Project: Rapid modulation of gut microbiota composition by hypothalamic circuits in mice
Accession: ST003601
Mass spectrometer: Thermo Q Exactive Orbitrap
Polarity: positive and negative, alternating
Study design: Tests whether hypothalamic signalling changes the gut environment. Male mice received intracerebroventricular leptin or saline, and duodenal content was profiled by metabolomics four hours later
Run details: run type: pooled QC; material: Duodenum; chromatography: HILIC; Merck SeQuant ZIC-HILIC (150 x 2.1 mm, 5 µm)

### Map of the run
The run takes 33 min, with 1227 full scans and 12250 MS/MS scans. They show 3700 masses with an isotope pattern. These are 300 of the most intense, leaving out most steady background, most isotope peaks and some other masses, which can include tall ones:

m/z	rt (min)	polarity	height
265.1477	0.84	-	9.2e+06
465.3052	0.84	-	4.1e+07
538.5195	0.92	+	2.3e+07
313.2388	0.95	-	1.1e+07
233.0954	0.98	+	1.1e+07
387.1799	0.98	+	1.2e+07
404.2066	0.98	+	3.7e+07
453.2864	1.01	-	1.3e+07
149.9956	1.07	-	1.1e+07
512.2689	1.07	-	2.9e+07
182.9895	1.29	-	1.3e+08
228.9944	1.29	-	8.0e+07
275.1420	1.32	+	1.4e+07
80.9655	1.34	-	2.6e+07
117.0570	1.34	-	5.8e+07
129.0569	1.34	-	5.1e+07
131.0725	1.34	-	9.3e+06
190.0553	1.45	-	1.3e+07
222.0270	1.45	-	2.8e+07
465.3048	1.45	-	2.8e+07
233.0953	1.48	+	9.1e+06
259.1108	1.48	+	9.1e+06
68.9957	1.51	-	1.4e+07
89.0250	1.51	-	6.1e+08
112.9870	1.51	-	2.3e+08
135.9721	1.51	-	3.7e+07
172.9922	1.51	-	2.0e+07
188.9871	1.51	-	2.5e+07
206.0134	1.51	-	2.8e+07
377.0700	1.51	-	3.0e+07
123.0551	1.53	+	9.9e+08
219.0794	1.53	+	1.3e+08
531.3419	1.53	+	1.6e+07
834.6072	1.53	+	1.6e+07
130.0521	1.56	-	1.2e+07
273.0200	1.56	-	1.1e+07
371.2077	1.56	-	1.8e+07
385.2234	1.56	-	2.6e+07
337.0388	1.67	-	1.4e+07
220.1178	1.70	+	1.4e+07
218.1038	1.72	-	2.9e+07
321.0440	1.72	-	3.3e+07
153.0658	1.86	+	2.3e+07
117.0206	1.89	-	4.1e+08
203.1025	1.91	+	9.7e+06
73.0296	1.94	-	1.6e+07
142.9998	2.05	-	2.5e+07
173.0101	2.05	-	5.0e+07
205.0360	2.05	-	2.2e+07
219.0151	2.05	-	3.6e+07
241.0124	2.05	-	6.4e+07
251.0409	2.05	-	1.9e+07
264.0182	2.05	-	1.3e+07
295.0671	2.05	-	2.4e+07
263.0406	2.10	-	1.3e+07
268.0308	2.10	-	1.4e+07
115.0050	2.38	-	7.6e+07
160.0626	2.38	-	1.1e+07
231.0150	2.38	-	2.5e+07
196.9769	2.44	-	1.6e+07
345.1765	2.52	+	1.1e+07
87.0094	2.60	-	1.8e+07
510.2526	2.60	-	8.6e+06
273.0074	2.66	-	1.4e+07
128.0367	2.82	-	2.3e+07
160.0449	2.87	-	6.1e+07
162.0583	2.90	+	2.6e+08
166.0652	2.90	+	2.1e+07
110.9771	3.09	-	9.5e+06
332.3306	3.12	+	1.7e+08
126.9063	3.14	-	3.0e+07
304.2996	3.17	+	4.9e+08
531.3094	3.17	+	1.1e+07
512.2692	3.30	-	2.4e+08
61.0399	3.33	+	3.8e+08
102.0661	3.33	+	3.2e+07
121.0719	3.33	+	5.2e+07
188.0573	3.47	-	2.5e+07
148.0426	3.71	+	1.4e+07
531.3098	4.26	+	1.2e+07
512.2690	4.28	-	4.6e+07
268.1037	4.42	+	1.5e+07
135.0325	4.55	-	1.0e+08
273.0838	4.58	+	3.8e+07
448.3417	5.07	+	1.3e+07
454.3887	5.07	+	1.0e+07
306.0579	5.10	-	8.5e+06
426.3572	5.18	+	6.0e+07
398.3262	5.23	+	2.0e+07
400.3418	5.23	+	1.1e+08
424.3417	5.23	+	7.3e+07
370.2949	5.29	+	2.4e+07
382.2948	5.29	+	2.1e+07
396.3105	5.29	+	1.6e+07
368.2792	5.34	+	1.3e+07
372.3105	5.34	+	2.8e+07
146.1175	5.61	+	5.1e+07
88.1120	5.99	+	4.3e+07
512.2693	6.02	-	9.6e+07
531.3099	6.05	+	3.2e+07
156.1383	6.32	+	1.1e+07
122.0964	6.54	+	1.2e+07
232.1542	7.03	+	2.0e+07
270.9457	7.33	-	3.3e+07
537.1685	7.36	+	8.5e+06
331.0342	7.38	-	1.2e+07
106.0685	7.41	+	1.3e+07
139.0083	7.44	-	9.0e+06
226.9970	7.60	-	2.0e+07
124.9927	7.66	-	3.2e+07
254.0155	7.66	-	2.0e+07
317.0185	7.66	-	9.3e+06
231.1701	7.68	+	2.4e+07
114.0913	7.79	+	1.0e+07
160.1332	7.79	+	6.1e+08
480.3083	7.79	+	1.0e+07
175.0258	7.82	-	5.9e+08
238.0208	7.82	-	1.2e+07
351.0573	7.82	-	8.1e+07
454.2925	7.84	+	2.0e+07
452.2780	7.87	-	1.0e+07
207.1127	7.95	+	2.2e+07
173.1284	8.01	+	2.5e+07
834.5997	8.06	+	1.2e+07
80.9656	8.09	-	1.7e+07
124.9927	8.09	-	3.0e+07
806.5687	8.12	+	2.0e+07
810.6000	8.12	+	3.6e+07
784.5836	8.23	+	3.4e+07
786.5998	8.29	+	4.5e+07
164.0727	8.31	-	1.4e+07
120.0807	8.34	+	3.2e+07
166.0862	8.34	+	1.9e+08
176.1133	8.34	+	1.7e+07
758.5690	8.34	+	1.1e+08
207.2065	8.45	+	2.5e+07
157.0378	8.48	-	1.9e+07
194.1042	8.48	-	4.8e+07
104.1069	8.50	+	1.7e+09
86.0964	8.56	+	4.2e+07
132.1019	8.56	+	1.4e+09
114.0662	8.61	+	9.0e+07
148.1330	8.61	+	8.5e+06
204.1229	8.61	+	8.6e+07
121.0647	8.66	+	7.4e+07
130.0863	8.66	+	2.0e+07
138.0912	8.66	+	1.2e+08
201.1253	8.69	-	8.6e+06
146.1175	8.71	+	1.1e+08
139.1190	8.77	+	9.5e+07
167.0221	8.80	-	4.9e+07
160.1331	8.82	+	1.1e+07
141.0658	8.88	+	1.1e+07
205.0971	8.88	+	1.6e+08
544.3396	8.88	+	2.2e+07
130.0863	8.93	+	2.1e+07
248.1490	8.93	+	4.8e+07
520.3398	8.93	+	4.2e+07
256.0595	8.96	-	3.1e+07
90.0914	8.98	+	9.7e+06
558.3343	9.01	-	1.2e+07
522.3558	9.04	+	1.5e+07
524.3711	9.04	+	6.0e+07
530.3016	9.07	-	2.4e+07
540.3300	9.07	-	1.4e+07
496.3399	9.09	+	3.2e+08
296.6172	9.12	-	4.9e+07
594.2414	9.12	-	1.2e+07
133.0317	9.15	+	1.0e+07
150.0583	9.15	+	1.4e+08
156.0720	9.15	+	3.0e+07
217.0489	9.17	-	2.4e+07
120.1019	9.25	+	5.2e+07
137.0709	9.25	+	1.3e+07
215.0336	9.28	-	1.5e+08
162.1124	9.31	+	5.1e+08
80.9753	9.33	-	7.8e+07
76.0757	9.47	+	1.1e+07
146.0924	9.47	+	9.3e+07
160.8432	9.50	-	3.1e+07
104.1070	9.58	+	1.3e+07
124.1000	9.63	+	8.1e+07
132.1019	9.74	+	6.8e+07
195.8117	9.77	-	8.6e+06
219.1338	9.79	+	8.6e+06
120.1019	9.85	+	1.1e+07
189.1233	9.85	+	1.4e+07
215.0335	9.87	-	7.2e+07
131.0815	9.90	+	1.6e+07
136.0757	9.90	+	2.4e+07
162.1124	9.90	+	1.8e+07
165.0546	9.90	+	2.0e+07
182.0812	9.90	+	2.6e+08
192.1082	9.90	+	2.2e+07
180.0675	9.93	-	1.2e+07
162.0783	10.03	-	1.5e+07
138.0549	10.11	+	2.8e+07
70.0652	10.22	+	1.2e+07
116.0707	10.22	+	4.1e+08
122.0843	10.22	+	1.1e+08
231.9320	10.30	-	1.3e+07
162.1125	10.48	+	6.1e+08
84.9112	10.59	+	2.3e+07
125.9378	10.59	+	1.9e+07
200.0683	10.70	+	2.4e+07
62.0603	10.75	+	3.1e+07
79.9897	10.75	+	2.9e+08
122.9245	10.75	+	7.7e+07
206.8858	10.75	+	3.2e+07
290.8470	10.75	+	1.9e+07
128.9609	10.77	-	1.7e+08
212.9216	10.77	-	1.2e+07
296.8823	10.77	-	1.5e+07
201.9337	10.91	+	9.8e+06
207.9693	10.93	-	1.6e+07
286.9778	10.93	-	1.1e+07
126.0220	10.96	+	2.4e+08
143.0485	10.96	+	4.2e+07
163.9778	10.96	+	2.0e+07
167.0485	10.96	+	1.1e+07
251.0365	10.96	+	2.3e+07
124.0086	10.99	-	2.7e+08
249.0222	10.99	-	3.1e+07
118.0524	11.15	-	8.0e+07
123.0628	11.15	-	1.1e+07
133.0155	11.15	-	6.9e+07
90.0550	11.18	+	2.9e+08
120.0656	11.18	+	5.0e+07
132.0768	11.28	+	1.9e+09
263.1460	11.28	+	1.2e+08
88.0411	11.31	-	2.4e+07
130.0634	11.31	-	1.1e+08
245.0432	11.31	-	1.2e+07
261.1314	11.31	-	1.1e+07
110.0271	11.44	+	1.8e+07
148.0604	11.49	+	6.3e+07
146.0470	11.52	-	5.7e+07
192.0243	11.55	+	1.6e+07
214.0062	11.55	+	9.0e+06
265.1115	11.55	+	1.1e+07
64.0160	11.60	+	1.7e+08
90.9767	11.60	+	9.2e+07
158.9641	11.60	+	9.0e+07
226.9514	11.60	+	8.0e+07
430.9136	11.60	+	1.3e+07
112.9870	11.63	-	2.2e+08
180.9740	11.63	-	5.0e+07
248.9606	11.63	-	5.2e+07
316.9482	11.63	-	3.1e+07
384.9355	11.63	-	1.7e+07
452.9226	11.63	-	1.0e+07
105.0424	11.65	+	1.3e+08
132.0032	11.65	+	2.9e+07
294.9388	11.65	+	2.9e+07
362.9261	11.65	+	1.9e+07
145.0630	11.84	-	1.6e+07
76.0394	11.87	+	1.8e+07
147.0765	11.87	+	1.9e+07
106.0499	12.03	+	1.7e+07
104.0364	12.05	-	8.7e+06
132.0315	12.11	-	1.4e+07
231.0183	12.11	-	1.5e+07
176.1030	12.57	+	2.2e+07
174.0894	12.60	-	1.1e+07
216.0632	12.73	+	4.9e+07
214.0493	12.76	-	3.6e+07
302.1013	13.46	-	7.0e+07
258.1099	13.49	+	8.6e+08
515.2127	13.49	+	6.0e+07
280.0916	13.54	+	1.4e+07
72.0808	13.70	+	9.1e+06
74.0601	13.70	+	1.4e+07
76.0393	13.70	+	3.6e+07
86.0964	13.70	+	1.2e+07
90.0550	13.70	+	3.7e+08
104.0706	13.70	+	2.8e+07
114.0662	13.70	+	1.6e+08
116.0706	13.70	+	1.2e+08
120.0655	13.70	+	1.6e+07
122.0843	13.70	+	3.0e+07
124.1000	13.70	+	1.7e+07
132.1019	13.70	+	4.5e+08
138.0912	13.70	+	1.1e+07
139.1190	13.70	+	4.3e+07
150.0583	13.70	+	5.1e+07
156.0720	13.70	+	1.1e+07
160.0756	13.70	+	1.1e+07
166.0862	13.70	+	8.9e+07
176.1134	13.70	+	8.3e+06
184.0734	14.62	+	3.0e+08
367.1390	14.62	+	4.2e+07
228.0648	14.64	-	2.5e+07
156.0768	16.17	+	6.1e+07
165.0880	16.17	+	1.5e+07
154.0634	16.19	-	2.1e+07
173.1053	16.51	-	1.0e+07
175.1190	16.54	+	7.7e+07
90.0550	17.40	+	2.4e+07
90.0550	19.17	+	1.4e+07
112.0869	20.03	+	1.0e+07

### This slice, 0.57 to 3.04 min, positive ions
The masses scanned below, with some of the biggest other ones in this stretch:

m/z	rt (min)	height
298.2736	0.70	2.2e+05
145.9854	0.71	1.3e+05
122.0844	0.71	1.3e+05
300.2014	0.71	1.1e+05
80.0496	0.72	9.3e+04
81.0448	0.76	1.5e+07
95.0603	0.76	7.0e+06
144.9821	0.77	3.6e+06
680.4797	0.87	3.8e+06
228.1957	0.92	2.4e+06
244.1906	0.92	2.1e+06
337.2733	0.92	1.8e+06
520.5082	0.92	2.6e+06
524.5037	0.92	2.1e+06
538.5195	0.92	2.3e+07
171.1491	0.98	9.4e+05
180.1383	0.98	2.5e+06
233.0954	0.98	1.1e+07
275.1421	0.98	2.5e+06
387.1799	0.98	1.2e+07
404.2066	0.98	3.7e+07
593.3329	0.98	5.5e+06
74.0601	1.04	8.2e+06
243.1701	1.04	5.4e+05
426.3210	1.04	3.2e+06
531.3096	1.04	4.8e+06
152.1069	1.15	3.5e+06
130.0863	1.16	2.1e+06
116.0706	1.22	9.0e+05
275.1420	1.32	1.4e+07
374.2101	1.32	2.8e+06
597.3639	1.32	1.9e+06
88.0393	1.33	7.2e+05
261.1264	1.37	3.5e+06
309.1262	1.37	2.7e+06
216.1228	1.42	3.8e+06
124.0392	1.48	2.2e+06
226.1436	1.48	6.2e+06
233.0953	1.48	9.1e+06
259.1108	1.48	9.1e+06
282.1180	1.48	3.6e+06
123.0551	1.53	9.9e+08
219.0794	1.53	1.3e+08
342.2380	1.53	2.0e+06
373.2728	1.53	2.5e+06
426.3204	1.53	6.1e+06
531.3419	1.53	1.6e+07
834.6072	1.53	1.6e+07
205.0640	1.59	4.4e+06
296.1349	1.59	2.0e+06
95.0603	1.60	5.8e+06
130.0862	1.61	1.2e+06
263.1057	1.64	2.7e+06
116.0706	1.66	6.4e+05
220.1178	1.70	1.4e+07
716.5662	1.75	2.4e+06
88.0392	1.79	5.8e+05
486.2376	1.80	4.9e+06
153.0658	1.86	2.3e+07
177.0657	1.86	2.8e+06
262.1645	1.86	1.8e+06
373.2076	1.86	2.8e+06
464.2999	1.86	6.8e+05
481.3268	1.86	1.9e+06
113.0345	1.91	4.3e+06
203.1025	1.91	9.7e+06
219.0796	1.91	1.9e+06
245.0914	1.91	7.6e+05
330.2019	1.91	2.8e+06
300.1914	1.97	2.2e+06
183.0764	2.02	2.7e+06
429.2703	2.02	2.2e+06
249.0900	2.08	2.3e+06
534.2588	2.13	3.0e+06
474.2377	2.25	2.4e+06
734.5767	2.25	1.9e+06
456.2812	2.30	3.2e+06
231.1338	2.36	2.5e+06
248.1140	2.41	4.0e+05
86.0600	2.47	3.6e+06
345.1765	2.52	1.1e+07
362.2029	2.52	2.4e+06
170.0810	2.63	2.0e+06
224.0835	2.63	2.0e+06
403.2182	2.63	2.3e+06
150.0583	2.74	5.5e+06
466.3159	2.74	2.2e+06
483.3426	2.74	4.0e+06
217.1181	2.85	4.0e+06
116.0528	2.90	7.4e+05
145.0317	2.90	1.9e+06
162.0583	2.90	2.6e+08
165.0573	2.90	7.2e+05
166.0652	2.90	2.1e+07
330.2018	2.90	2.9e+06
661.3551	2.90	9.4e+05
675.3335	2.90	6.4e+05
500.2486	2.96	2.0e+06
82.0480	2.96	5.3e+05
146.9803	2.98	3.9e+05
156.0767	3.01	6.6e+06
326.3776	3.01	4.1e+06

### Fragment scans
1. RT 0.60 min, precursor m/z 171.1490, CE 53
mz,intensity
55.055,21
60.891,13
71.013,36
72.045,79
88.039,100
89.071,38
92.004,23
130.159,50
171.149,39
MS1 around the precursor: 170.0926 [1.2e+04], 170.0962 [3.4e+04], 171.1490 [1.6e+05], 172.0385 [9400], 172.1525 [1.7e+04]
Best ion formula, uncertain: C9H19N2O+. Some main peaks are unassigned, so the spectrum may be mixed.

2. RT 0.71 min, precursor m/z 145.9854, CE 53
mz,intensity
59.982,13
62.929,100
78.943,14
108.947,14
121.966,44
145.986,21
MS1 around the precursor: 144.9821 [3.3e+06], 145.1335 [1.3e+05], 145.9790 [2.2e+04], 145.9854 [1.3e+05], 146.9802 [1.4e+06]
Reads as inorganic or metal-containing ion. Estimated probability 0.65.

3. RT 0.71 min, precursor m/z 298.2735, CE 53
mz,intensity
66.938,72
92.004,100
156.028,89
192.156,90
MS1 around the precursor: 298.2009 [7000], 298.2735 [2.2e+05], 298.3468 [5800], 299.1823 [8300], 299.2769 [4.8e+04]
Best ion formula, uncertain: C18H36NO2+. A better scan would help confirm this. Some main peaks are unassigned, so the spectrum may be mixed.

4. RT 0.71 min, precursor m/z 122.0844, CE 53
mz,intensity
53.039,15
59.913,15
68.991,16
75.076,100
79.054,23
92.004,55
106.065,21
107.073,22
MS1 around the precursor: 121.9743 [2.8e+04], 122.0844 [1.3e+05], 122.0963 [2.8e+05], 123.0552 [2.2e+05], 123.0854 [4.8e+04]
Low-mass fragments fit 106.065 C7H8N+, 79.054 C6H7+, 53.039 C4H5+. The spectrum may be mixed.

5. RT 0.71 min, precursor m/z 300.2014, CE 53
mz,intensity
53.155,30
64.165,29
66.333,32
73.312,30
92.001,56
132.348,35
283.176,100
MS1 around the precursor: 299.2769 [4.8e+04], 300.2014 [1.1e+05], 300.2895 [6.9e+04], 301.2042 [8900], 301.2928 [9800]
The ion is C12H30NO7+. A better scan would help confirm this. Some main peaks are unassigned, so the spectrum may be mixed.

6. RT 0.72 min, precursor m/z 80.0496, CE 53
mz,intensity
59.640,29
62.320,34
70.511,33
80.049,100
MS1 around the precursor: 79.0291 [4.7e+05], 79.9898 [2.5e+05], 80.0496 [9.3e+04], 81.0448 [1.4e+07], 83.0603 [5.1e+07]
Best ion formula, uncertain: C5H6N+. Another ion of the same compound would help confirm this. The spectrum may be mixed.

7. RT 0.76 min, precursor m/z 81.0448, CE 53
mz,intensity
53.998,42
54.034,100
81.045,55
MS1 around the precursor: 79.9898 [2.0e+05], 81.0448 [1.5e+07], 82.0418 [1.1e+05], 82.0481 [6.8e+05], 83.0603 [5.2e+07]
Likely formula C4H4N2 ([M+H]+, ion C4H5N2+). Estimated probability 0.88.
Peak assignments: 81.045 = precursor | 54.034 = C3H4N+
Structure candidates for C4H4N2 [M+H]+, most likely first: 0.29 Pyrimidine, c1cncnc1 | 0.07 Pyridazine, c1ccnnc1 | 0.07 Pyrazine, c1cnccn1 | 0.57 other

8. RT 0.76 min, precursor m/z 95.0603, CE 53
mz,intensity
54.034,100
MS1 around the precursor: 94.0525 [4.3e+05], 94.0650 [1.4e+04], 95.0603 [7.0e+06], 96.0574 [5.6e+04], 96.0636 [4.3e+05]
The ion is C5H7N2+. Estimated probability 1.00.
Peak assignments: 54.034 = C3H4N+

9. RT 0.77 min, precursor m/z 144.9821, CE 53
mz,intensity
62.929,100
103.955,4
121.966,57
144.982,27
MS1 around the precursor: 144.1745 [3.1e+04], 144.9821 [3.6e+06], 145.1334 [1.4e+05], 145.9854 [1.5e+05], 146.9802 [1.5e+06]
Reads as inorganic or metal-containing ion. Estimated probability 0.80.

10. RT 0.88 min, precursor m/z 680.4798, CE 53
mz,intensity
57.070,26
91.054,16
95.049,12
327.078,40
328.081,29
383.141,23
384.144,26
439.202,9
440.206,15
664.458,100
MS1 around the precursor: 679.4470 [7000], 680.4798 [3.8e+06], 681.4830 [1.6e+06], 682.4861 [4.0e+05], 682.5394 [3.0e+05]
Best ion formula, uncertain: C42H67NO4P+.

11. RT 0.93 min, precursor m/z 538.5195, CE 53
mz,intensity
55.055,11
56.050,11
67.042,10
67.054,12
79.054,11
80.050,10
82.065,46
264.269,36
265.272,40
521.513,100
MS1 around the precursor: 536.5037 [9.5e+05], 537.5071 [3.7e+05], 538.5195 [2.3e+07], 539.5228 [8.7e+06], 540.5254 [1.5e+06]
The ion is C34H68NO3+.

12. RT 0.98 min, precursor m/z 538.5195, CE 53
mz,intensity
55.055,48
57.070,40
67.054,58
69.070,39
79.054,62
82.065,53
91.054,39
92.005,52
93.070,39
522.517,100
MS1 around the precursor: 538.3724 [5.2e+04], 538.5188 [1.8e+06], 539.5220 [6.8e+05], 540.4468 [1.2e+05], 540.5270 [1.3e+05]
Best ion formula, uncertain: C34H68NO3+. Estimated probability 0.62.
Peak assignments: 93.070 = C7H9+ | 91.054 = C7H7+ | 82.065 = C5H8N+ | 79.054 = C6H7+ | 69.070 = C5H9+ | 67.054 = C5H7+ | 57.070 = C4H9+ | 55.055 = C4H7+

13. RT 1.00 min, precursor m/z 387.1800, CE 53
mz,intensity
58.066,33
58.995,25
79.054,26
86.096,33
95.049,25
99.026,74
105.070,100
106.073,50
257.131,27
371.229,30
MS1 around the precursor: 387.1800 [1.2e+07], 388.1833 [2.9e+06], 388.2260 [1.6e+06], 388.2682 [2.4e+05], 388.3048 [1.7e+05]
Low-mass fragments fit 105.070 C8H9+, 95.049 C6H7O+, 86.096 C5H12N+, 79.054 C6H7+, 58.066 C3H8N+. Often a marker: 86.096 (leucine or isoleucine immonium); isomers are possible.

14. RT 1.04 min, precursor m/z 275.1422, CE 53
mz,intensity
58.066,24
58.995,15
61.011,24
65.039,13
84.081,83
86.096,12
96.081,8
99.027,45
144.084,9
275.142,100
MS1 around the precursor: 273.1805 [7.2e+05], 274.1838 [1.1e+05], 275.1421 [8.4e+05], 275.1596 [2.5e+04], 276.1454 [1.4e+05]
Best ion formula, uncertain: C12H23N2O3S+. Estimated probability 0.76.
Peak assignments: 275.142 = precursor | 144.084 = C7H14NS+ | 99.027 = C5H7S+ | 96.081 = C6H10N+ | 86.096 = C5H12N+ | 84.081 = C5H10N+ | 65.039 = C5H5+ | 61.011 = C2H5S+ | 58.995 = C2H3S+ | 58.066 = C3H8N+

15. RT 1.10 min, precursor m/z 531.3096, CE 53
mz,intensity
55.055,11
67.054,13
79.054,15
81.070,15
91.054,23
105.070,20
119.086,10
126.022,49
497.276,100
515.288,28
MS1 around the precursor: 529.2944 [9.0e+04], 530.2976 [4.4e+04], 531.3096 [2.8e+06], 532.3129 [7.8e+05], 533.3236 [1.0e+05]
Low-mass fragments fit 119.086 C9H11+, 105.070 C8H9+, 91.054 C7H7+, 81.070 C6H9+, 79.054 C6H7+, 67.054 C5H7+, 55.055 C4H7+. Often a marker: 91.054 (benzyl or tropylium); isomers are possible.

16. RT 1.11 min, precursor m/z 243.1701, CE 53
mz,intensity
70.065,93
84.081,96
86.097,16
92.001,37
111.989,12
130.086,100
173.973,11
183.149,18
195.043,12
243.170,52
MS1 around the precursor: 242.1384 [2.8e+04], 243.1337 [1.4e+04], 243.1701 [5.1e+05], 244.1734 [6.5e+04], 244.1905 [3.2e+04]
Likely formula C12H22N2O3 ([M+H]+, ion C12H23N2O3+). Estimated probability 0.83. Class: Carboxylic acids and derivatives.
Peak assignments: 243.170 = precursor | 183.149 = C10H19N2O+ | 130.086 = C6H12NO2+ | 86.097 = C5H12N+ | 84.081 = C5H10N+ | 70.065 = C4H8N+

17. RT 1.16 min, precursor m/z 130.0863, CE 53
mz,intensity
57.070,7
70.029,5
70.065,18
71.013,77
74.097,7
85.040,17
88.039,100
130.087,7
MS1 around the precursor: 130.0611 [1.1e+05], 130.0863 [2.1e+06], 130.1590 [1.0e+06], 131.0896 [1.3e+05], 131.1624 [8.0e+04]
The ion is C6H12NO2+. Estimated probability 1.00.
Peak assignments: 130.087 = precursor | 88.039 = C3H6NO2+ | 74.097 = C4H12N+ | 71.013 = C3H3O2+ | 70.065 = C4H8N+ | 70.029 = C3H4NO+ | 57.070 = C4H9+

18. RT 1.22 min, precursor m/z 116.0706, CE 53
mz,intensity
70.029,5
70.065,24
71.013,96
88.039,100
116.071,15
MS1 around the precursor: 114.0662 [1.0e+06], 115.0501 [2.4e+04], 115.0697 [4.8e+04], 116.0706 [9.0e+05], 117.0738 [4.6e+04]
Likely formula C5H9NO2 ([M+H]+, ion C5H10NO2+). Estimated probability 0.97.
Peak assignments: 116.071 = precursor | 88.039 = C3H6NO2+ | 71.013 = C3H3O2+ | 70.065 = C4H8N+ | 70.029 = C3H4NO+

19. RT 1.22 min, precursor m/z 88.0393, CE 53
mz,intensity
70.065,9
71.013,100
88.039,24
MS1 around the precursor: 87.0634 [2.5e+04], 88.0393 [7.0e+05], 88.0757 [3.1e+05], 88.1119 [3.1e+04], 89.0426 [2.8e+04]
The ion is C3H6NO2+. Estimated probability 1.00.
Peak assignments: 88.039 = precursor | 71.013 = C3H3O2+

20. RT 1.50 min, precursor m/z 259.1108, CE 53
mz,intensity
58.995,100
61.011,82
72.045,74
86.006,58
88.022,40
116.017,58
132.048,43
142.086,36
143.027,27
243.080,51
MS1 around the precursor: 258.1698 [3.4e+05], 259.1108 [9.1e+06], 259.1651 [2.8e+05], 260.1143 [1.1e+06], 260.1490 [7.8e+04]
Best ion formula, uncertain: C11H19N2O3S+. Estimated probability 0.54.
Peak assignments: 243.080 = C10H15N2O3S+ | 143.027 = C5H7N2OS+ | 142.086 = C7H12NO2+ | 132.048 = C5H10NOS+ | 116.017 = C4H6NOS+ | 88.022 = C3H6NS+ | 86.006 = C3H4NS+ | 72.045 = C3H6NO+ | 61.011 = C2H5S+ | 58.995 = C2H3S+

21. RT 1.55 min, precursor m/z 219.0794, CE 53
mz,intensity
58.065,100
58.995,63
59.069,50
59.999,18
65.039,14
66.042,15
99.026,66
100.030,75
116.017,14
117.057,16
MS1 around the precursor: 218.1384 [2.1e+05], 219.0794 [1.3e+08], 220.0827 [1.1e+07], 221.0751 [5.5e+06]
Likely formula C8H14N2O3S ([M+H]+, ion C8H15N2O3S+). Estimated probability 0.95. Class: Carboxylic acids and derivatives.
Peak assignments: 117.057 = C8H7N+• | 116.017 = C4H6NOS+ | 99.026 = C5H7S+ | 65.039 = C5H5+ | 58.995 = C2H3S+ | 58.065 = C3H8N+
Structure candidates for C8H14N2O3S [M+H]+, most likely first: 0.12 CC1(C)NC(C(=O)NCC(=O)O)CS1 (in silico) | 0.05 CCC1NC(C(=O)NCC(=O)O)CS1 (in silico) | 0.83 other

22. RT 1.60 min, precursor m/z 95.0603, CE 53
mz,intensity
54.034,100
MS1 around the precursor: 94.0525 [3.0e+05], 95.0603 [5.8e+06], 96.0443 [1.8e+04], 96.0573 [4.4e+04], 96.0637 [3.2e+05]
The ion is C5H7N2+. Estimated probability 1.00.
Peak assignments: 54.034 = C3H4N+

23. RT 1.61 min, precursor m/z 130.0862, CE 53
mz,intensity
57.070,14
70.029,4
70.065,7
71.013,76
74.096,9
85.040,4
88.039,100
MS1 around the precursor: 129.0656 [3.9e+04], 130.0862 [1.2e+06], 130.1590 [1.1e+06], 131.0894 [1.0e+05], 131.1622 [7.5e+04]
Likely formula C6H11NO2 ([M+H]+, ion C6H12NO2+). Estimated probability 0.95.
Peak assignments: 88.039 = C3H6NO2+ | 74.096 = C4H12N+ | 71.013 = C3H3O2+ | 70.065 = C4H8N+ | 70.029 = C3H4NO+ | 57.070 = C4H9+
Structure candidates for C6H11NO2 [M+H]+, most likely first: 0.09 CC(C)NC(=O)C=CO (in silico) | 0.03 3-propoxyprop-2-enamide, CCCOC=CC(N)=O | 0.03 3-hydroxy-N-propylprop-2-enamide, CCCNC(=O)C=CO | 0.85 other

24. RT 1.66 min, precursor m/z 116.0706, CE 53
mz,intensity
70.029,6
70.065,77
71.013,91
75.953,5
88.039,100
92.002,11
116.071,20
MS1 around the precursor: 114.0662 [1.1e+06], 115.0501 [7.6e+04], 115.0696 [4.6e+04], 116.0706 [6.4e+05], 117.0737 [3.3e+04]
The ion is C5H10NO2+. Estimated probability 1.00.
Peak assignments: 116.071 = precursor | 88.039 = C3H6NO2+ | 71.013 = C3H3O2+ | 70.065 = C4H8N+ | 70.029 = C3H4NO+

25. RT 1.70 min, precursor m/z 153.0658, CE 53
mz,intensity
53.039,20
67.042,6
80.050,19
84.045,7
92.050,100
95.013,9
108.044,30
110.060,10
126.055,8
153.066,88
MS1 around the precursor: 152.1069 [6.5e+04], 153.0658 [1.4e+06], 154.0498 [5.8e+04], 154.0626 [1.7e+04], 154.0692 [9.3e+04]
Level 3: C7H8N2O2 | [M+H]+ | Cn1ccc(=O)c(C(=N)O)c1 or isomer. Compound class: Organoheterocyclic compounds / Pyridines and derivatives.
Peak assignments: 153.066 = precursor | 108.044 = C6H6NO+ | 95.013 = C5H3O2+ | 92.050 = C6H6N+ | 84.045 = C4H6NO+ | 80.050 = C5H6N+ | 53.039 = C4H5+

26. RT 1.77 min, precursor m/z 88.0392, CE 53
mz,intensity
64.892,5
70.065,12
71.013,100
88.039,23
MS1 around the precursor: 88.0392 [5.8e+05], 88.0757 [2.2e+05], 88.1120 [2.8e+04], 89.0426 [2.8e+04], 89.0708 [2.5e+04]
The ion is C3H6NO2+. Estimated probability 1.00.
Peak assignments: 88.039 = precursor | 71.013 = C3H3O2+

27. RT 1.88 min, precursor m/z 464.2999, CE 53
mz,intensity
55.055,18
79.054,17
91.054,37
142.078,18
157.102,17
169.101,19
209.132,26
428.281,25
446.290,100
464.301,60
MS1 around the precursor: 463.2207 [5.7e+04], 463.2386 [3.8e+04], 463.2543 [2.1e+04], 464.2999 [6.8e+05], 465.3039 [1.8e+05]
The ion is C26H42NO6+. Estimated probability 0.99.
Peak assignments: 464.301 = precursor | 446.290 = C26H40NO5+ | 428.281 = C26H38NO4+ | 209.132 = C16H17+ | 169.101 = C13H13+ | 157.102 = C12H13+ | 142.078 = C11H10+• | 91.054 = C7H7+ | 79.054 = C6H7+ | 55.055 = C4H7+

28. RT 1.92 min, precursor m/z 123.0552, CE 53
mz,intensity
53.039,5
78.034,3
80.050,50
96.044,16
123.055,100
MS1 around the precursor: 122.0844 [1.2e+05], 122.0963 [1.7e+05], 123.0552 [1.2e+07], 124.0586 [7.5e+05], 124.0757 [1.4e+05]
C6H6N2O, seen as [M+H]+. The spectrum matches Nicotinamide, c1cncc(C(N)=O)c1 (MSI level 2). Regioisomers cannot be ruled out by MS2. Compound class: Organoheterocyclic compounds / Pyridines and derivatives.
Peak assignments: 123.055 = precursor | 96.044 = C5H6NO+ | 80.050 = C5H6N+ | 78.034 = C5H4N+ | 53.039 = C4H5+

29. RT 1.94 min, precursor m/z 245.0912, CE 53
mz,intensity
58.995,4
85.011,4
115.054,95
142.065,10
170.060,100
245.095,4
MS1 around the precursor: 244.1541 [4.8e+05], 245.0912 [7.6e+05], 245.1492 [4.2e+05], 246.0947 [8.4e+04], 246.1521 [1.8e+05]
Likely formula C13H12N2O3 ([M+H]+, ion C13H13N2O3+). Estimated probability 0.94.
Peak assignments: 245.095 = precursor | 170.060 = C11H8NO+ | 142.065 = C10H8N+ | 115.054 = C9H7+
Structure candidates for C13H12N2O3 [M+H]+, most likely first: 0.21 2-[3-(1H-indol-2-yl)prop-2-enoylamino]acetic acid, O=C(O)CNC(=O)C=Cc1cc2ccccc2[nH]1 | 0.18 Indolyl-3-acryloylglycine, O=C(O)CNC(=O)C=Cc1c[nH]c2ccccc12 | 0.61 other

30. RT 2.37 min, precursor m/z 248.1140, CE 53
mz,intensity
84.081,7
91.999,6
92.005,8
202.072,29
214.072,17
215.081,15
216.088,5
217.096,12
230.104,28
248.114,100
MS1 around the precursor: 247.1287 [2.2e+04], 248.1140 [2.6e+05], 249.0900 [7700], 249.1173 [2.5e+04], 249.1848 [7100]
Best ion formula, uncertain: C11H14N5O2+. Estimated probability 0.57.
Peak assignments: 248.114 = precursor | 230.104 = C11H12N5O+ | 217.096 = C10H11N5O+• | 216.088 = C10H10N5O+ | 215.081 = C10H9N5O+• | 214.072 = C10H8N5O+ | 202.072 = C9H8N5O+ | 84.081 = C5H10N+
Structure candidates for C11H13N5O2 [M+H]+, most likely first: 0.15 CC(CO)c1cn2c3nc[nH]c3c(=O)n(C)c2n1 (in silico) | 0.85 other

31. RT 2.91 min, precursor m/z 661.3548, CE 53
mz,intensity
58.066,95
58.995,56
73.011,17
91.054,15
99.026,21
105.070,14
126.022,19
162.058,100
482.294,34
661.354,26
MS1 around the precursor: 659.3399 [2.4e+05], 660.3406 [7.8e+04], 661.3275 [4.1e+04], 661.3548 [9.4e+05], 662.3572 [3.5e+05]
Low-mass fragments fit 105.070 C8H9+, 91.054 C7H7+, 58.066 C3H8N+.

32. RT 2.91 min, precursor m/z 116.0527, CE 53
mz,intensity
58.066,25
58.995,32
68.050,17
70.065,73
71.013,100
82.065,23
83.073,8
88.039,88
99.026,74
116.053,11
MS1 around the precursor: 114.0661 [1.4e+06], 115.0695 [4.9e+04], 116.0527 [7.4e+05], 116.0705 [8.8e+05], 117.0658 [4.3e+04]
Likely formula C5H9NS ([M+H]+, ion C5H10NS+). Estimated probability 0.98. The spectrum may be mixed.
Peak assignments: 116.053 = precursor | 99.026 = C5H7S+ | 82.065 = C5H8N+ | 70.065 = C4H8N+ | 68.050 = C4H6N+ | 58.995 = C2H3S+ | 58.066 = C3H8N+

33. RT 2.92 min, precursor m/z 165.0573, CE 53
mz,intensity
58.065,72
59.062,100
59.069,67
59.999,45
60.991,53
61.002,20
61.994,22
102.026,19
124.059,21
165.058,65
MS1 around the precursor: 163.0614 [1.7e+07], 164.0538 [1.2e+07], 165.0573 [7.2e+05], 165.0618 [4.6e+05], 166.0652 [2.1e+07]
Unknown.

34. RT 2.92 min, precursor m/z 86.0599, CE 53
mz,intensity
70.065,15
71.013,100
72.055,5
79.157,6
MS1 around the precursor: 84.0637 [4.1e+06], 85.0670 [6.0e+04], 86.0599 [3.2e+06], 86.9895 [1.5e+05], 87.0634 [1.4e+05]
Best ion formula, uncertain: C4H8NO+. Some main peaks are unassigned, so the spectrum may be mixed.

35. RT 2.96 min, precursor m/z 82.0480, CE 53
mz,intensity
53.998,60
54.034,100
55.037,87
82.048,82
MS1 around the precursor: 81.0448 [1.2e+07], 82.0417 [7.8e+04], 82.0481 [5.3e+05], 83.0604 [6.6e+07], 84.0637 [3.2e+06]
The ion is C4H5N2+. The selected precursor is its M+1 isotope peak.

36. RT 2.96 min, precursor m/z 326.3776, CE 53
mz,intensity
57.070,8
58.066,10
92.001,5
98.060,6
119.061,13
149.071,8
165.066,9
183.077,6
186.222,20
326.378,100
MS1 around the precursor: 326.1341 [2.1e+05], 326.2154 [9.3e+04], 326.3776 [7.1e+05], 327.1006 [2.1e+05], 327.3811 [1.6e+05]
Tentatively Didecyl-dimethylammonium, CCCCCCCCCC[N+](C)(C)CCCCCCCCCC or a related isomer (C22H48N, [M]+).

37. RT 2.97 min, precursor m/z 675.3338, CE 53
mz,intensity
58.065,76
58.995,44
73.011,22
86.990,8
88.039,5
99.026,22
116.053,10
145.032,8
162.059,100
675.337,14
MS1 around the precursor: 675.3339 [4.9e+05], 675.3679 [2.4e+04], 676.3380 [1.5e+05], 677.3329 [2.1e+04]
Low-mass fragments fit 88.039 C3H6NO2+, 58.065 C3H8N+.

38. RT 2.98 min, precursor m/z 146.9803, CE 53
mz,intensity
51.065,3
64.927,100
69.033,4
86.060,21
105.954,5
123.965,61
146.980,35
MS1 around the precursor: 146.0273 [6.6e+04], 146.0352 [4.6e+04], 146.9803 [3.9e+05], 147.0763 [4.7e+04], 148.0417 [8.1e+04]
Reads as inorganic or metal-containing ion. Estimated probability 0.80.

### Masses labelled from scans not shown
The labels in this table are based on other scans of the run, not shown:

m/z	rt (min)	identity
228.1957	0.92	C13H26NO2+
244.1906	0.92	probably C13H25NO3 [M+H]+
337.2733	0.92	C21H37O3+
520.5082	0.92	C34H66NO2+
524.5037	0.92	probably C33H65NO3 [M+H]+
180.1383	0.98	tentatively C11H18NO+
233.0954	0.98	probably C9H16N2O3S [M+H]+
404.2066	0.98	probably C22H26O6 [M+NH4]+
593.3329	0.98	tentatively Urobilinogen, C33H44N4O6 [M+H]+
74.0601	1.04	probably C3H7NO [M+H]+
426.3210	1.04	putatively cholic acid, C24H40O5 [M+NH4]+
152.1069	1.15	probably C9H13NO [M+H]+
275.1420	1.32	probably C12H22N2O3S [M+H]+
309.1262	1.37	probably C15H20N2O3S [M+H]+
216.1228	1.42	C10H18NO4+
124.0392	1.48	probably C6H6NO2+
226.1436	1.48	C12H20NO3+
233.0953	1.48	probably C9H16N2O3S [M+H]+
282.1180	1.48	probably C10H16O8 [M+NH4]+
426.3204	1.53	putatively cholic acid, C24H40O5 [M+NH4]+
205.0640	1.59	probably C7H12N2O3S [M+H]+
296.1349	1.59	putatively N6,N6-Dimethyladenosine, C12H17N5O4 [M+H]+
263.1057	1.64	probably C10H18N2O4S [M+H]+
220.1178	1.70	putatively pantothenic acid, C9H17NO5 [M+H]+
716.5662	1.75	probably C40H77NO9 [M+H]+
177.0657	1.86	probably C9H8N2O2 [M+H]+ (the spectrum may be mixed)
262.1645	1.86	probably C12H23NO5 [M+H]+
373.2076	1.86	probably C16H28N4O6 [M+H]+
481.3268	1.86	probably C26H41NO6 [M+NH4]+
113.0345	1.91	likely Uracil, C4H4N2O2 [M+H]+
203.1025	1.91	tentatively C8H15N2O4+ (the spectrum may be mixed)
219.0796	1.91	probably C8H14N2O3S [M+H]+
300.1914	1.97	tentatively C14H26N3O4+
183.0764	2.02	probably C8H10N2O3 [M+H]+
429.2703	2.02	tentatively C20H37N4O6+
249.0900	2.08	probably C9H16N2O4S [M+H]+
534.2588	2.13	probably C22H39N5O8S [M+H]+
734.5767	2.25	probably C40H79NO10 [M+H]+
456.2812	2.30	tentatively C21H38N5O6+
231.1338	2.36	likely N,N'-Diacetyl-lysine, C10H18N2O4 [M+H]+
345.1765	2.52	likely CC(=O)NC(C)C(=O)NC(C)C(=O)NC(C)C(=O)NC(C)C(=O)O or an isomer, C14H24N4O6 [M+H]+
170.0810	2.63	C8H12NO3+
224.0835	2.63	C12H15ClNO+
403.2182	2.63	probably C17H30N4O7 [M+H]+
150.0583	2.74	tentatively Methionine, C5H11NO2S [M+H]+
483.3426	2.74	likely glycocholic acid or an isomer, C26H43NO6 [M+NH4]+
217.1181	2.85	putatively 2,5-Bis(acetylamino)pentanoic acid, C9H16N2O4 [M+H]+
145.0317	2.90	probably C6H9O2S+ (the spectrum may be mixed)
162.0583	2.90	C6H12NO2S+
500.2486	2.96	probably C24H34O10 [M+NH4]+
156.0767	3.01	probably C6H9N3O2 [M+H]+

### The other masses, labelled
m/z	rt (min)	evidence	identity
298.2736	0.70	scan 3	tentatively C18H36NO2+ (the spectrum may be mixed)
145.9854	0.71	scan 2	probably an inorganic or metal-containing ion
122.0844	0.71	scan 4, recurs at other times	unknown (perhaps background, or a peak's tail)
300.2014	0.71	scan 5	probably C12H30NO7+ (the spectrum may be mixed)
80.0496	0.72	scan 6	tentatively C5H6N+ (the spectrum may be mixed)
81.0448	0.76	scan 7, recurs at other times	probably C4H4N2 [M+H]+ (perhaps background, or a peak's tail)
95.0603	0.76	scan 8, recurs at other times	C5H7N2+ (perhaps background, or a peak's tail)
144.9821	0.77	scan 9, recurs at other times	probably an inorganic or metal-containing ion (perhaps background, or a peak's tail)
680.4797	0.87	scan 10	tentatively C42H67NO4P+
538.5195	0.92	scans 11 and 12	probably C34H68NO3+
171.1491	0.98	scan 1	tentatively C9H19N2O+ (the spectrum may be mixed)
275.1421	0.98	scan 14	tentatively C12H23N2O3S+
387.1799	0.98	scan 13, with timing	probably [M+H]+ of the molecule that gives 404.2066 (C22H26O6)
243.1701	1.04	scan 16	probably C12H22N2O3 [M+H]+
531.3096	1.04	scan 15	unknown
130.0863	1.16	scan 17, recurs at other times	C6H12NO2+ (perhaps background, or a peak's tail)
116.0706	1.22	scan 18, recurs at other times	probably C5H9NO2 [M+H]+ (perhaps background, or a peak's tail)
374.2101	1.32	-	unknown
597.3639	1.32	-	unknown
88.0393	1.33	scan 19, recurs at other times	C3H6NO2+ (perhaps background, or a peak's tail)
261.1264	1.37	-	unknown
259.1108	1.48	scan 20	tentatively C11H19N2O3S+
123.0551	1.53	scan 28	putatively Nicotinamide, C6H6N2O [M+H]+
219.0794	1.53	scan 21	probably C8H14N2O3S [M+H]+
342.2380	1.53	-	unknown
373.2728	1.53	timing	probably [M+H-2H2O]+ of the molecule that gives 426.3204 (putatively cholic acid)
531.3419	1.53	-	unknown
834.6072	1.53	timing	probably [2M+NH4]+ of the molecule that gives 426.3204 (putatively cholic acid)
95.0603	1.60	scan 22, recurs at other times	C5H7N2+ (perhaps background, or a peak's tail)
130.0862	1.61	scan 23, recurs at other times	probably C6H11NO2 [M+H]+ (perhaps background, or a peak's tail)
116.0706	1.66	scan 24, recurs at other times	C5H10NO2+ (perhaps background, or a peak's tail)
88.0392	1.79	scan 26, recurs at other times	C3H6NO2+ (perhaps background, or a peak's tail)
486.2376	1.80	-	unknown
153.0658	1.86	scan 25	tentatively Cn1ccc(=O)c(C(=N)O)c1 or an isomer, C7H8N2O2 [M+H]+
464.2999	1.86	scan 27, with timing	probably [M+H]+ of the molecule that gives 481.3268 (C26H41NO6)
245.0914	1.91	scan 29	probably C13H12N2O3 [M+H]+
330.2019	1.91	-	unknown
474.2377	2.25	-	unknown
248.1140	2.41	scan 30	tentatively C11H14N5O2+
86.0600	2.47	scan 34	tentatively C4H8NO+ (the spectrum may be mixed)
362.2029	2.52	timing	probably [M+NH4]+ of the molecule that gives 345.1765 (C14H24N4O6)
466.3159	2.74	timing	probably [M+H]+ of the molecule that gives 483.3426 (likely glycocholic acid or an isomer)
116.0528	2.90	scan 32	probably C5H9NS [M+H]+ (the spectrum may be mixed)
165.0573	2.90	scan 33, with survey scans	probably an isotope peak of 162.0583
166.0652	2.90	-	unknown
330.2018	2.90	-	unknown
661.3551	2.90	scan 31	unknown
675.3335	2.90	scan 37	unknown
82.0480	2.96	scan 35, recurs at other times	perhaps an isotope peak of C4H5N2+ (perhaps background, or a peak's tail)
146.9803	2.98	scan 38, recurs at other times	probably an inorganic or metal-containing ion (perhaps background, or a peak's tail)
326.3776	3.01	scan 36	tentatively Didecyl-dimethylammonium or an isomer, C22H48N [M]+, usually a lab contaminant

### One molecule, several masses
- At 0.98 min, 2 masses probably come from one molecule, C22H26O6: 404.2066 [M+NH4]+ and 387.1799 [M+H]+.
- At 1.53 min, 3 masses probably come from one molecule, putatively cholic acid (C24H40O5): 426.3204 [M+NH4]+, 373.2728 [M+H-2H2O]+ and 834.6072 [2M+NH4]+.
- At 1.86 min, 2 masses probably come from one molecule, C26H41NO6: 481.3268 [M+NH4]+ and 464.2999 [M+H]+.
- At 2.52 min, 2 masses probably come from one molecule, likely CC(=O)NC(C)C(=O)NC(C)C(=O)NC(C)C(=O)NC(C)C(=O)O or an isomer (C14H24N4O6): 345.1765 [M+H]+ and 362.2029 [M+NH4]+.
- At 2.74 min, 2 masses probably come from one molecule, likely glycocholic acid or an isomer (C26H43NO6): 483.3426 [M+NH4]+ and 466.3159 [M+H]+.